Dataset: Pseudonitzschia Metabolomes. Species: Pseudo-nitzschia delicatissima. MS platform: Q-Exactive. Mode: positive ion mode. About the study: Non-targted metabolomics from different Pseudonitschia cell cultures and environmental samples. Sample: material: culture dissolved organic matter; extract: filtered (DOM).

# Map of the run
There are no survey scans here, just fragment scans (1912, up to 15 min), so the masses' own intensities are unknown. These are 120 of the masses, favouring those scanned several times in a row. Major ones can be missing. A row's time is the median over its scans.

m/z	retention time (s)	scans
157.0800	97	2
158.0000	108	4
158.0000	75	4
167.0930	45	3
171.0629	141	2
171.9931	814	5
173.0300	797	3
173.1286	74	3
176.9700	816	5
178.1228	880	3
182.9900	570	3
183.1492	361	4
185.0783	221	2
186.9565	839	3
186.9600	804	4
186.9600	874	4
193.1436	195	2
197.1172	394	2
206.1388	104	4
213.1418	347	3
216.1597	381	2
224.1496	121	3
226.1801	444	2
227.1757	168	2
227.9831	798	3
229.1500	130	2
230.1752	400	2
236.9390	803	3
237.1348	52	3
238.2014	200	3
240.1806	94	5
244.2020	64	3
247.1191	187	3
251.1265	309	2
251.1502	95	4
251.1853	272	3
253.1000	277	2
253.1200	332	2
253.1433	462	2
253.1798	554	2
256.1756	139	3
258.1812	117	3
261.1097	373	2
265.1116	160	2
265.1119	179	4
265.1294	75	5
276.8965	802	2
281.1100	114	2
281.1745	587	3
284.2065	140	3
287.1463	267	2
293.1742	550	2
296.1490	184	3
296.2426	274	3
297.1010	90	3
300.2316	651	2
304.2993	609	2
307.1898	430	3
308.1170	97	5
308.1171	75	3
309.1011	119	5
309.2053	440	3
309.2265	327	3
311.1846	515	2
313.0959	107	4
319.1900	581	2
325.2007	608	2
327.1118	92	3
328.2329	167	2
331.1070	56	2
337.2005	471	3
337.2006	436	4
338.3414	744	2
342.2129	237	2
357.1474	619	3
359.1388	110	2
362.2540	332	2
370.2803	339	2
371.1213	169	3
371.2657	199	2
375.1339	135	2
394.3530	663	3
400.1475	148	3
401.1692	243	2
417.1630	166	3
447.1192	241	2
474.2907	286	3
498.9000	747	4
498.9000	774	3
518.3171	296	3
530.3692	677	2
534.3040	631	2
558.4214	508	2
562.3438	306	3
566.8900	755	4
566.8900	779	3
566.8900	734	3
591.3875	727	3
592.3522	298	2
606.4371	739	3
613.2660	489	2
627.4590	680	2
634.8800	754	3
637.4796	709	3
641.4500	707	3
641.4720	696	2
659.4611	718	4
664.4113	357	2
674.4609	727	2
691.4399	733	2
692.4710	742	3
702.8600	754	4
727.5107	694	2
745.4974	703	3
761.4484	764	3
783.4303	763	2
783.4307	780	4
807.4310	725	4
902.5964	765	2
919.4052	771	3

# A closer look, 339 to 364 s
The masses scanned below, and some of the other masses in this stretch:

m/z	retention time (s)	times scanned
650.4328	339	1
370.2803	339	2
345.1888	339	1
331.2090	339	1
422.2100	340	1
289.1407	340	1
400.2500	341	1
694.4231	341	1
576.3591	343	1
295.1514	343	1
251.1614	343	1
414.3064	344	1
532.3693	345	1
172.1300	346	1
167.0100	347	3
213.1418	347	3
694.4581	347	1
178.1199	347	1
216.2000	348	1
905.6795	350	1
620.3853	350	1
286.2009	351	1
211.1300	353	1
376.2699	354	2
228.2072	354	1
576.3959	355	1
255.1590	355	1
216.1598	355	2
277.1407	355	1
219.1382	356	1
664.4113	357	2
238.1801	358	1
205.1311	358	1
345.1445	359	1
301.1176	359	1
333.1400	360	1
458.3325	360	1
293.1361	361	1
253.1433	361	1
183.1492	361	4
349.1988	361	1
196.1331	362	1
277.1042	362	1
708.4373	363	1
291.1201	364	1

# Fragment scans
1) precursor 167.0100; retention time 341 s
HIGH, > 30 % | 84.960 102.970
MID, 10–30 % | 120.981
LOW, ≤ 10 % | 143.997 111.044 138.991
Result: Probably not a sample metabolite as such: calcium adduct ion, CaC3H8N2O2Na+. (p = 0.86)

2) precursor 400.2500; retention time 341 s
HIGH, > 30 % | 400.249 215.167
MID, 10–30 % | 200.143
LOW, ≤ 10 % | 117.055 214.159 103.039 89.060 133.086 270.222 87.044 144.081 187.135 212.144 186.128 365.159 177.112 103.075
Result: Best ion formula, uncertain: C24H34NO4+. (p = 0.77).
Annotated peaks: 400.249 = C24H34NO4+ precursor; 270.222 = C19H28N+; 215.167 = C15H21N+•; 214.159 = C15H20N+; 212.144 = C15H18N+; 200.143 = C14H18N+; 144.081 = C10H10N+; 117.055 = C5H9O3+; 103.039 = C4H7O3+; 87.044 = C4H7O2+

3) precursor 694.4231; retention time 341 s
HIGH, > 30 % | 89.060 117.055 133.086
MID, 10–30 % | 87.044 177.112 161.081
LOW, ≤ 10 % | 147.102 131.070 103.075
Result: Ion C30H64NO16+, likely [M+NH4]+ of C30H60O16; structure open. (p = 0.94).
Candidates, with the chance of each: COCCOCCOCCOCCOCCOCCOCCOCCOCCOCCOCCOCCOCCOCC(=O)OC as [M+NH4]+: 0.16; COC(=O)CCOCCOCCOCCOCCOCCOCCOCCOCCOCCOCCOCCOCCOCCO as [M+NH4]+ (in silico): 0.09; NOCCOCCOCCOCCOCCOCCOCCOCCOCCOCCOCCOCCOCCOCCOCCO as [M+H]+: 0.03; none of these: 0.72
Annotated peaks: 177.112 = C8H17O4+; 161.081 = C7H13O4+; 147.102 = C7H15O3+; 133.086 = C6H13O3+; 117.055 = C5H9O3+; 89.060 = C4H9O2+; 87.044 = C4H7O2+

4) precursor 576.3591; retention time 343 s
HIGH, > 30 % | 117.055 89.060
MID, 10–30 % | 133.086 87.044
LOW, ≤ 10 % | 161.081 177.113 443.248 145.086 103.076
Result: Ion C25H54NO13+, likely [M+NH4]+ of C25H50O13; structure open. (p = 0.98). Class: Carboxylic acids and derivatives.
Candidates for C25H50O13 [M+NH4]+, with the chance of each: CCOCCOCCOCCOCCOCCOCCOCCOCCOCCOCCOCC(=O)OC: 0.29; CCOC(=O)CCOCCOCCOCCOCCOCCOCCOCCOCCOCCOCCO: 0.06; none of these: 0.65
Annotated peaks: 443.248 = C19H39O11+; 177.113 = C8H17O4+; 161.081 = C7H13O4+; 145.086 = C7H13O3+; 133.086 = C6H13O3+; 117.055 = C5H9O3+; 103.076 = C5H11O2+; 89.060 = C4H9O2+; 87.044 = C4H7O2+

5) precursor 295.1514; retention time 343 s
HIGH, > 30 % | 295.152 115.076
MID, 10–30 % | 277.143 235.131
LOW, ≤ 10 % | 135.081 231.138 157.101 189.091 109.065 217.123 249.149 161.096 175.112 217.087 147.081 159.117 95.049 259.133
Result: [M+H]+ of C12H18N6O3; best candidate, uncertain: Puromycin aminonucleoside, CN(C)c1ncnc2c1ncn2C1OC(CO)C(N)C1O. The call may need more than this one scan. (p = 0.52).
Candidates for C12H18N6O3 [M+H]+, with the chance of each: Puromycin aminonucleoside, CN(C)c1ncnc2c1ncn2C1OC(CO)C(N)C1O: 0.52; CN(C)c1ncnc2c1ncn2C1OC(CO)C(O)C1N: 0.03; none of these: 0.45
Annotated peaks: 295.152 = C12H19N6O3+ precursor; 235.131 = C10H15N6O+ loss of C2H4O2; 115.076 = C6H11O2+; 109.065 = C7H9O+; 95.049 = C6H7O+

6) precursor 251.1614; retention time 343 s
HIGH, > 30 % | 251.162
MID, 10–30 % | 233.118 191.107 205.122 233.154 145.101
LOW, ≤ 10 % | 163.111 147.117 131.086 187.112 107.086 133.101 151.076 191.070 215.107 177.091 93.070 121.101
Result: No formula scored well. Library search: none.

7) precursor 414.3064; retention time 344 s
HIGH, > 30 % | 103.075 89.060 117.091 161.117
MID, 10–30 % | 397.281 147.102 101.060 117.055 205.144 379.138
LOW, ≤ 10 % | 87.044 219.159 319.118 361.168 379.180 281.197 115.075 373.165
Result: Ion C19H44NO8+, likely [M+NH4]+ of C19H40O8; structure open. (p = 0.91).
Annotated peaks: 397.281 = C19H41O8+ loss of NH3; 281.197 = C13H29O6+; 219.159 = C11H23O4+; 205.144 = C10H21O4+; 161.117 = C8H17O3+; 147.102 = C7H15O3+; 117.091 = C6H13O2+; 117.055 = C5H9O3+; 115.075 = C6H11O2+; 103.075 = C5H11O2+; 101.060 = C5H9O2+; 89.060 = C4H9O2+; 87.044 = C4H7O2+

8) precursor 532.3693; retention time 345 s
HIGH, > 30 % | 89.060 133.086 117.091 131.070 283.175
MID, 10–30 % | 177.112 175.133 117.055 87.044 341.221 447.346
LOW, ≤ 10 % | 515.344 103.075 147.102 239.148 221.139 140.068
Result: Ion C24H54NO11+, likely [M+NH4]+ of C24H50O11; structure open. (p = 0.99).
Candidates for C24H50O11 [M+NH4]+, with the chance of each: CC(CO)OCC(C)OCC(C)OCC(C)OCCOCCOCCOCCOCCOCCO (in silico): 0.16; none of these: 0.84
Annotated peaks: 515.344 = C24H51O11+ loss of NH3; 283.175 = C12H27O7+; 177.112 = C8H17O4+; 175.133 = C9H19O3+; 133.086 = C6H13O3+; 131.070 = C6H11O3+; 117.091 = C6H13O2+; 117.055 = C5H9O3+; 103.075 = C5H11O2+; 89.060 = C4H9O2+; 87.044 = C4H7O2+

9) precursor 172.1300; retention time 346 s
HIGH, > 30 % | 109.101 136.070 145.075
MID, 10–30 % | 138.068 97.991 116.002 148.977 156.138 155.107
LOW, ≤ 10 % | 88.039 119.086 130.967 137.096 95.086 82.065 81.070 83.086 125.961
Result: No formula scored well. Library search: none.

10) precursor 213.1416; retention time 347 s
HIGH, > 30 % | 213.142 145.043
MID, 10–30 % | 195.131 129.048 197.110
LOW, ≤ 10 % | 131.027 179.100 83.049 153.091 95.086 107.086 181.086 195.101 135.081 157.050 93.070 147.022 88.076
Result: Mass differences fit H2O to 195.131. By mass alone: 107.086 C8H11+, 95.086 C7H11+, 93.070 C7H9+. No formula scored well. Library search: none.

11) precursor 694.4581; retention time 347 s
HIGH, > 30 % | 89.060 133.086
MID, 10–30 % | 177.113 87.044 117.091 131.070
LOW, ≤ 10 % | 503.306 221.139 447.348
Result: Ion C31H68NO15+, likely [M+NH4]+ of C31H64O15; structure open. (p = 0.84).
Annotated peaks: 503.306 = C22H47O12+; 177.113 = C8H17O4+; 133.086 = C6H13O3+; 131.070 = C6H11O3+; 117.091 = C6H13O2+; 89.060 = C4H9O2+; 87.044 = C4H7O2+

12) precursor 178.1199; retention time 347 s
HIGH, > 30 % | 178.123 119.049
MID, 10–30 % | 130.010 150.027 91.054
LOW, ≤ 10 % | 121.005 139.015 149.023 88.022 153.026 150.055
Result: The ion is C11H16NO+.

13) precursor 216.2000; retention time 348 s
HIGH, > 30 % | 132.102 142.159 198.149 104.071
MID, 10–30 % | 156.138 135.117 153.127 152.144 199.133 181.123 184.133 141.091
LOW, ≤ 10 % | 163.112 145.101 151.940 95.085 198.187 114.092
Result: No formula scored well. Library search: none.

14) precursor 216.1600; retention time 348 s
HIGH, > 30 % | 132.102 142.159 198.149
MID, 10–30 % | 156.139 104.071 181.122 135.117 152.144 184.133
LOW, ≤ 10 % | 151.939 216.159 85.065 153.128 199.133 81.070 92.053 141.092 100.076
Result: Ion C11H22NO3+, likely [M+H]+ of C11H21NO3; structure open. (p = 0.98).
Annotated peaks: 216.159 = C11H22NO3+ precursor; 199.133 = C11H19O3+ loss of NH3; 198.149 = C11H20NO2+ loss of H2O; 184.133 = C10H18NO2+ loss of CH4O; 181.122 = C11H17O2+ loss of H2O + NH3; 156.139 = C9H18NO+ loss of C2H4O2; 153.128 = C10H17O+ loss of CH5NO2; 152.144 = C10H18N+ loss of CH2O2 + H2O; 142.159 = C9H20N+ loss of C2H2O3; 135.117 = C10H15+; 132.102 = C6H14NO2+ loss of C5H8O; 104.071 = C4H10NO2+; 85.065 = C5H9O+; 81.070 = C6H9+

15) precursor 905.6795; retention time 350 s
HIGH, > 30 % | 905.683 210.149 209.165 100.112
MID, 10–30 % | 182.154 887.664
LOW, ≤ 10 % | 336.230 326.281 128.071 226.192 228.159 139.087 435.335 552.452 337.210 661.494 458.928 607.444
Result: Ion C48H89N8O8+, likely [M+H]+ of C48H88N8O8; structure open. (p = 0.77).
Candidates for C48H88N8O8 [M+H]+, with the chance of each: O=C1CCCCC(=O)NCCCCCCNC(=O)CCCCC(=O)NCCCCCCNC(=O)CCCCC(=O)NCCCCCCNC(=O)CCCCC(=O)NCCCCCCN1: 0.43; none of these: 0.57
Annotated peaks: 905.683 = C48H89N8O8+ precursor; 607.444 = C33H59N4O6+; 552.452 = C35H58N3O2+; 326.281 = C18H36N3O2+; 228.159 = C12H22NO3+; 226.192 = C12H24N3O+; 210.149 = C12H20NO2+; 209.165 = C12H21N2O+; 182.154 = C11H20NO+; 139.087 = C7H11N2O+; 128.071 = C6H10NO2+; 100.112 = C6H14N+

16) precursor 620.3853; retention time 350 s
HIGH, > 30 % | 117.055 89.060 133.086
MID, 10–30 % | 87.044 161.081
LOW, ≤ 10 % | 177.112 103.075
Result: Ion C27H58NO14+, likely [M+NH4]+ of C27H54O14; structure open. (p = 0.98).
Candidates for C27H54O14 [M+NH4]+, with the chance of each: CCOCCOCCOCCOCCOCCOCCOCCOCCOCCOCCOCCOCC(=O)OC: 0.42; none of these: 0.58
Annotated peaks: 177.112 = C8H17O4+; 161.081 = C7H13O4+; 133.086 = C6H13O3+; 117.055 = C5H9O3+; 103.075 = C5H11O2+; 89.060 = C4H9O2+; 87.044 = C4H7O2+

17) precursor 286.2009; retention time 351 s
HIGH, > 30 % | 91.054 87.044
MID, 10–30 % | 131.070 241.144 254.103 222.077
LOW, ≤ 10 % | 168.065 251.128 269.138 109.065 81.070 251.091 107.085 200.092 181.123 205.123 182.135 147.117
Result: Best ion formula, uncertain: C15H28NO4+. (p = 0.51).
Annotated peaks: 241.144 = C13H21O4+ loss of C2H7N; 131.070 = C6H11O3+; 109.065 = C7H9O+; 91.054 = C7H7+; 87.044 = C4H7O2+

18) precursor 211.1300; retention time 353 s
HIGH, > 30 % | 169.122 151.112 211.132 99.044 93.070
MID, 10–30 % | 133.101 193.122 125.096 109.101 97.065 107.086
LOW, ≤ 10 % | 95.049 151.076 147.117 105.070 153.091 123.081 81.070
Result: The ion is C12H19O3+. (p = 0.92).
Annotated peaks: 211.132 = C12H19O3+ precursor; 193.122 = C12H17O2+ loss of H2O; 169.122 = C10H17O2+ loss of C2H2O; 153.091 = C9H13O2+ loss of C3H6O; 151.112 = C10H15O+ loss of C2H4O2; 151.076 = C9H11O2+ loss of C3H8O; 147.117 = C11H15+ loss of CH2O2 + H2O; 133.101 = C10H13+ loss of C2H6O3; 125.096 = C8H13O+ loss of C4H6O2; 123.081 = C8H11O+ loss of C4H8O2; 109.101 = C8H13+; 107.086 = C8H11+; 105.070 = C8H9+; 99.044 = C5H7O2+; 97.065 = C6H9O+; 95.049 = C6H7O+; 93.070 = C7H9+; 81.070 = C6H9+

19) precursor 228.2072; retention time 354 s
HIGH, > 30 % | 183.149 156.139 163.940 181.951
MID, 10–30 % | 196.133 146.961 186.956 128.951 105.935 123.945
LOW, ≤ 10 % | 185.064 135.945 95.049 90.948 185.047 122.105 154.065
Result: Best ion formula, uncertain: C12H26N3O+. This scan alone may not settle the call.

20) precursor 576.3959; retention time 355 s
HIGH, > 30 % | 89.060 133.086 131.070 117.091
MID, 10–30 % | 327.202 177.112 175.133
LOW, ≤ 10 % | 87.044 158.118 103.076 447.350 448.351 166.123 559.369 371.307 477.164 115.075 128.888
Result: Level 4: C26H58NO12+.
Annotated peaks: 559.369 = C26H55O12+ loss of NH3; 327.202 = C14H31O8+; 177.112 = C8H17O4+; 175.133 = C9H19O3+; 166.123 = C10H16NO+; 158.118 = C8H16NO2+; 133.086 = C6H13O3+; 131.070 = C6H11O3+; 117.091 = C6H13O2+; 103.076 = C5H11O2+; 89.060 = C4H9O2+; 87.044 = C4H7O2+

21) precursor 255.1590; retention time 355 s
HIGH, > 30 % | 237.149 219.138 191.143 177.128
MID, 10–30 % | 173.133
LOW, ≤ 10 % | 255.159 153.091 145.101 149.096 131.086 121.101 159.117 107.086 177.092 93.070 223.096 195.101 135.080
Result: Ion C14H23O4+, likely [M+H]+ of C14H22O4; structure open. (p = 0.96).
Annotated peaks: 255.159 = C14H23O4+ precursor; 237.149 = C14H21O3+ loss of H2O; 219.138 = C14H19O2+ loss of 2 H2O; 195.101 = C11H15O3+ loss of C3H8O; 191.143 = C13H19O+ loss of CH2O2 + H2O; 177.128 = C12H17O+ loss of C2H6O3; 177.092 = C11H13O2+; 173.133 = C13H17+; 159.117 = C12H15+; 153.091 = C9H13O2+; 149.096 = C10H13O+; 145.101 = C11H13+; 135.080 = C9H11O+; 131.086 = C10H11+; 121.101 = C9H13+; 107.086 = C8H11+; 93.070 = C7H9+

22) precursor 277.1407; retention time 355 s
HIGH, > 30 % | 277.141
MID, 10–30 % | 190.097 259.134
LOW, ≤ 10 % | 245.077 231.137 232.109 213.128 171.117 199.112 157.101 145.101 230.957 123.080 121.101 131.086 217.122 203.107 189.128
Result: Elutes with scan 21, and the two masses fit one molecule, C14H22O4, as [M+H]+ there and [M+Na]+ here. That would make the ion C14H22NaO4+.
Annotated peaks: 277.141 = C14H22NaO4+ precursor; 217.122 = C14H17O2+; 203.107 = C13H15O2+; 199.112 = C14H15O+; 189.128 = C13H17O+; 171.117 = C13H15+; 157.101 = C12H13+; 145.101 = C11H13+; 131.086 = C10H11+; 123.080 = C8H11O+; 121.101 = C9H13+

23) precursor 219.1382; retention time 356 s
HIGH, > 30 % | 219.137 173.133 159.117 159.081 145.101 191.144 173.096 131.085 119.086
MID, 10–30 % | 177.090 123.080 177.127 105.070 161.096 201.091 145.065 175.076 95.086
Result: Elutes with scan 21, and together they fit one molecule, C14H22O4, as [M+H]+ there and [M+H-2H2O]+ here. That would make the ion C14H19O2+.
Annotated peaks: 219.137 = C14H19O2+ precursor; 191.144 = C13H19O+ loss of CO; 177.127 = C12H17O+ loss of C2H2O; 177.090 = C11H13O2+ loss of C3H6; 175.076 = C11H11O2+ loss of C3H8; 173.133 = C13H17+ loss of CH2O2; 173.096 = C12H13O+ loss of C2H6O; 161.096 = C11H13O+ loss of C3H6O; 159.117 = C12H15+ loss of C2H4O2; 159.081 = C11H11O+ loss of C3H8O; 145.101 = C11H13+ loss of C3H6O2; 145.065 = C10H9O+ loss of C4H10O; 131.085 = C10H11+ loss of C4H8O2; 123.080 = C8H11O+ loss of C6H8O; 119.086 = C9H11+; 105.070 = C8H9+; 95.086 = C7H11+

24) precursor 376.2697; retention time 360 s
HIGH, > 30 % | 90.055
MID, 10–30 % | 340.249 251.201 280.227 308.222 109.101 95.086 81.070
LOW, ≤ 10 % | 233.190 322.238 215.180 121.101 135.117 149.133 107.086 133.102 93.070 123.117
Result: Ion C19H38NO6+, likely [M+H]+ of C19H37NO6; structure open. (p = 0.99).
Annotated peaks: 340.249 = C19H34NO4+ loss of 2 H2O; 322.238 = C19H32NO3+ loss of 3 H2O; 308.222 = C18H30NO3+; 280.227 = C17H30NO2+; 251.201 = C16H27O2+; 233.190 = C16H25O+; 215.180 = C16H23+; 149.133 = C11H17+; 135.117 = C10H15+; 121.101 = C9H13+; 109.101 = C8H13+; 107.086 = C8H11+; 95.086 = C7H11+; 90.055 = C3H8NO2+; 81.070 = C6H9+

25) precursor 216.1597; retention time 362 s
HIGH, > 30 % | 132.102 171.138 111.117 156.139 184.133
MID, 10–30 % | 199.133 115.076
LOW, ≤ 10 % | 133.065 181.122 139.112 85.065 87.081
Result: Ion C11H22NO3+, likely [M+H]+ of C11H21NO3; structure open. (p = 0.92).
Annotated peaks: 199.133 = C11H19O3+ loss of NH3; 184.133 = C10H18NO2+ loss of CH4O; 181.122 = C11H17O2+ loss of H2O + NH3; 171.138 = C10H19O2+ loss of CH3NO; 156.139 = C9H18NO+ loss of C2H4O2; 139.112 = C9H15O+ loss of C2H7NO2; 132.102 = C6H14NO2+ loss of C5H8O; 115.076 = C6H11O2+; 111.117 = C8H15+; 85.065 = C5H9O+

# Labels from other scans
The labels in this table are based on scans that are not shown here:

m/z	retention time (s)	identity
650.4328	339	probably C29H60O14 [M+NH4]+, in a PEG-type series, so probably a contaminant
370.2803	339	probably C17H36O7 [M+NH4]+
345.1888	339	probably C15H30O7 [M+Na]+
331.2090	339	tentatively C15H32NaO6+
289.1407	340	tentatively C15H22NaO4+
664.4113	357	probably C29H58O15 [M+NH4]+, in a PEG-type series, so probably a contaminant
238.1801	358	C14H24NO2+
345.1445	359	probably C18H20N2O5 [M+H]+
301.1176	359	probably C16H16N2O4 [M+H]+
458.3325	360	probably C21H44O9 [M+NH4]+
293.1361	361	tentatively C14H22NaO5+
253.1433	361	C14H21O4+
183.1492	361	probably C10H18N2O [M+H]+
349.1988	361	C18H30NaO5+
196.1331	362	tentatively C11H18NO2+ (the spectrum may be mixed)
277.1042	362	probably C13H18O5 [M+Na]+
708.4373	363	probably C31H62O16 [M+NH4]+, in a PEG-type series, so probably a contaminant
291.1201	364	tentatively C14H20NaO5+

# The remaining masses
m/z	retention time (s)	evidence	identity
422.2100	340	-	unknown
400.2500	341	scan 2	tentatively C24H34NO4+
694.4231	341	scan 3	probably C30H60O16 [M+NH4]+
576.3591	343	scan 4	probably C25H50O13 [M+NH4]+, in a PEG-type series, so probably a contaminant
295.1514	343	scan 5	tentatively Puromycin aminonucleoside, C12H18N6O3 [M+H]+
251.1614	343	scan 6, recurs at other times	unknown (perhaps background, or a peak's tail)
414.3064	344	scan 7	probably C19H40O8 [M+NH4]+
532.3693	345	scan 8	probably C24H50O11 [M+NH4]+, in a PEG-type series, so probably a contaminant
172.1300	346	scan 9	unknown
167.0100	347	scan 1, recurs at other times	probably a calcium adduct ion (perhaps background, or a peak's tail)
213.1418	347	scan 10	unknown
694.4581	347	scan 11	probably C31H64O15 [M+NH4]+, in a PEG-type series, so probably a contaminant
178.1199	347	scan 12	probably C11H16NO+
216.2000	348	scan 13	unknown
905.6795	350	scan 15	probably C48H88N8O8 [M+H]+
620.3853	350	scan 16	probably C27H54O14 [M+NH4]+, in a PEG-type series, so probably a contaminant
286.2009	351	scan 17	tentatively C15H28NO4+
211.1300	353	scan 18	C12H19O3+
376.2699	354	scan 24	probably C19H37NO6 [M+H]+
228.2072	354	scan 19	tentatively C12H26N3O+
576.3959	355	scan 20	C26H58NO12+, in a PEG-type series, so probably a contaminant
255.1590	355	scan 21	probably C14H22O4 [M+H]+
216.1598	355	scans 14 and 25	probably C11H21NO3 [M+H]+
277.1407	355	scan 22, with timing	probably [M+Na]+ of the molecule that gives 255.1590 (C14H22O4)
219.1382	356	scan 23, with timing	probably [M+H-2H2O]+ of the molecule that gives 255.1590 (C14H22O4)
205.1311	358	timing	probably [M+Na]+ of the molecule that gives 183.1492 (C10H18N2O)
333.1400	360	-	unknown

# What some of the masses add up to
- At 355 s, 3 masses probably come from one molecule, C14H22O4: 255.1590 [M+H]+, 277.1407 [M+Na]+ and 219.1382 [M+H-2H2O]+.
- At 361 s, 2 masses probably come from one molecule, C10H18N2O: 183.1492 [M+H]+ and 205.1311 [M+Na]+.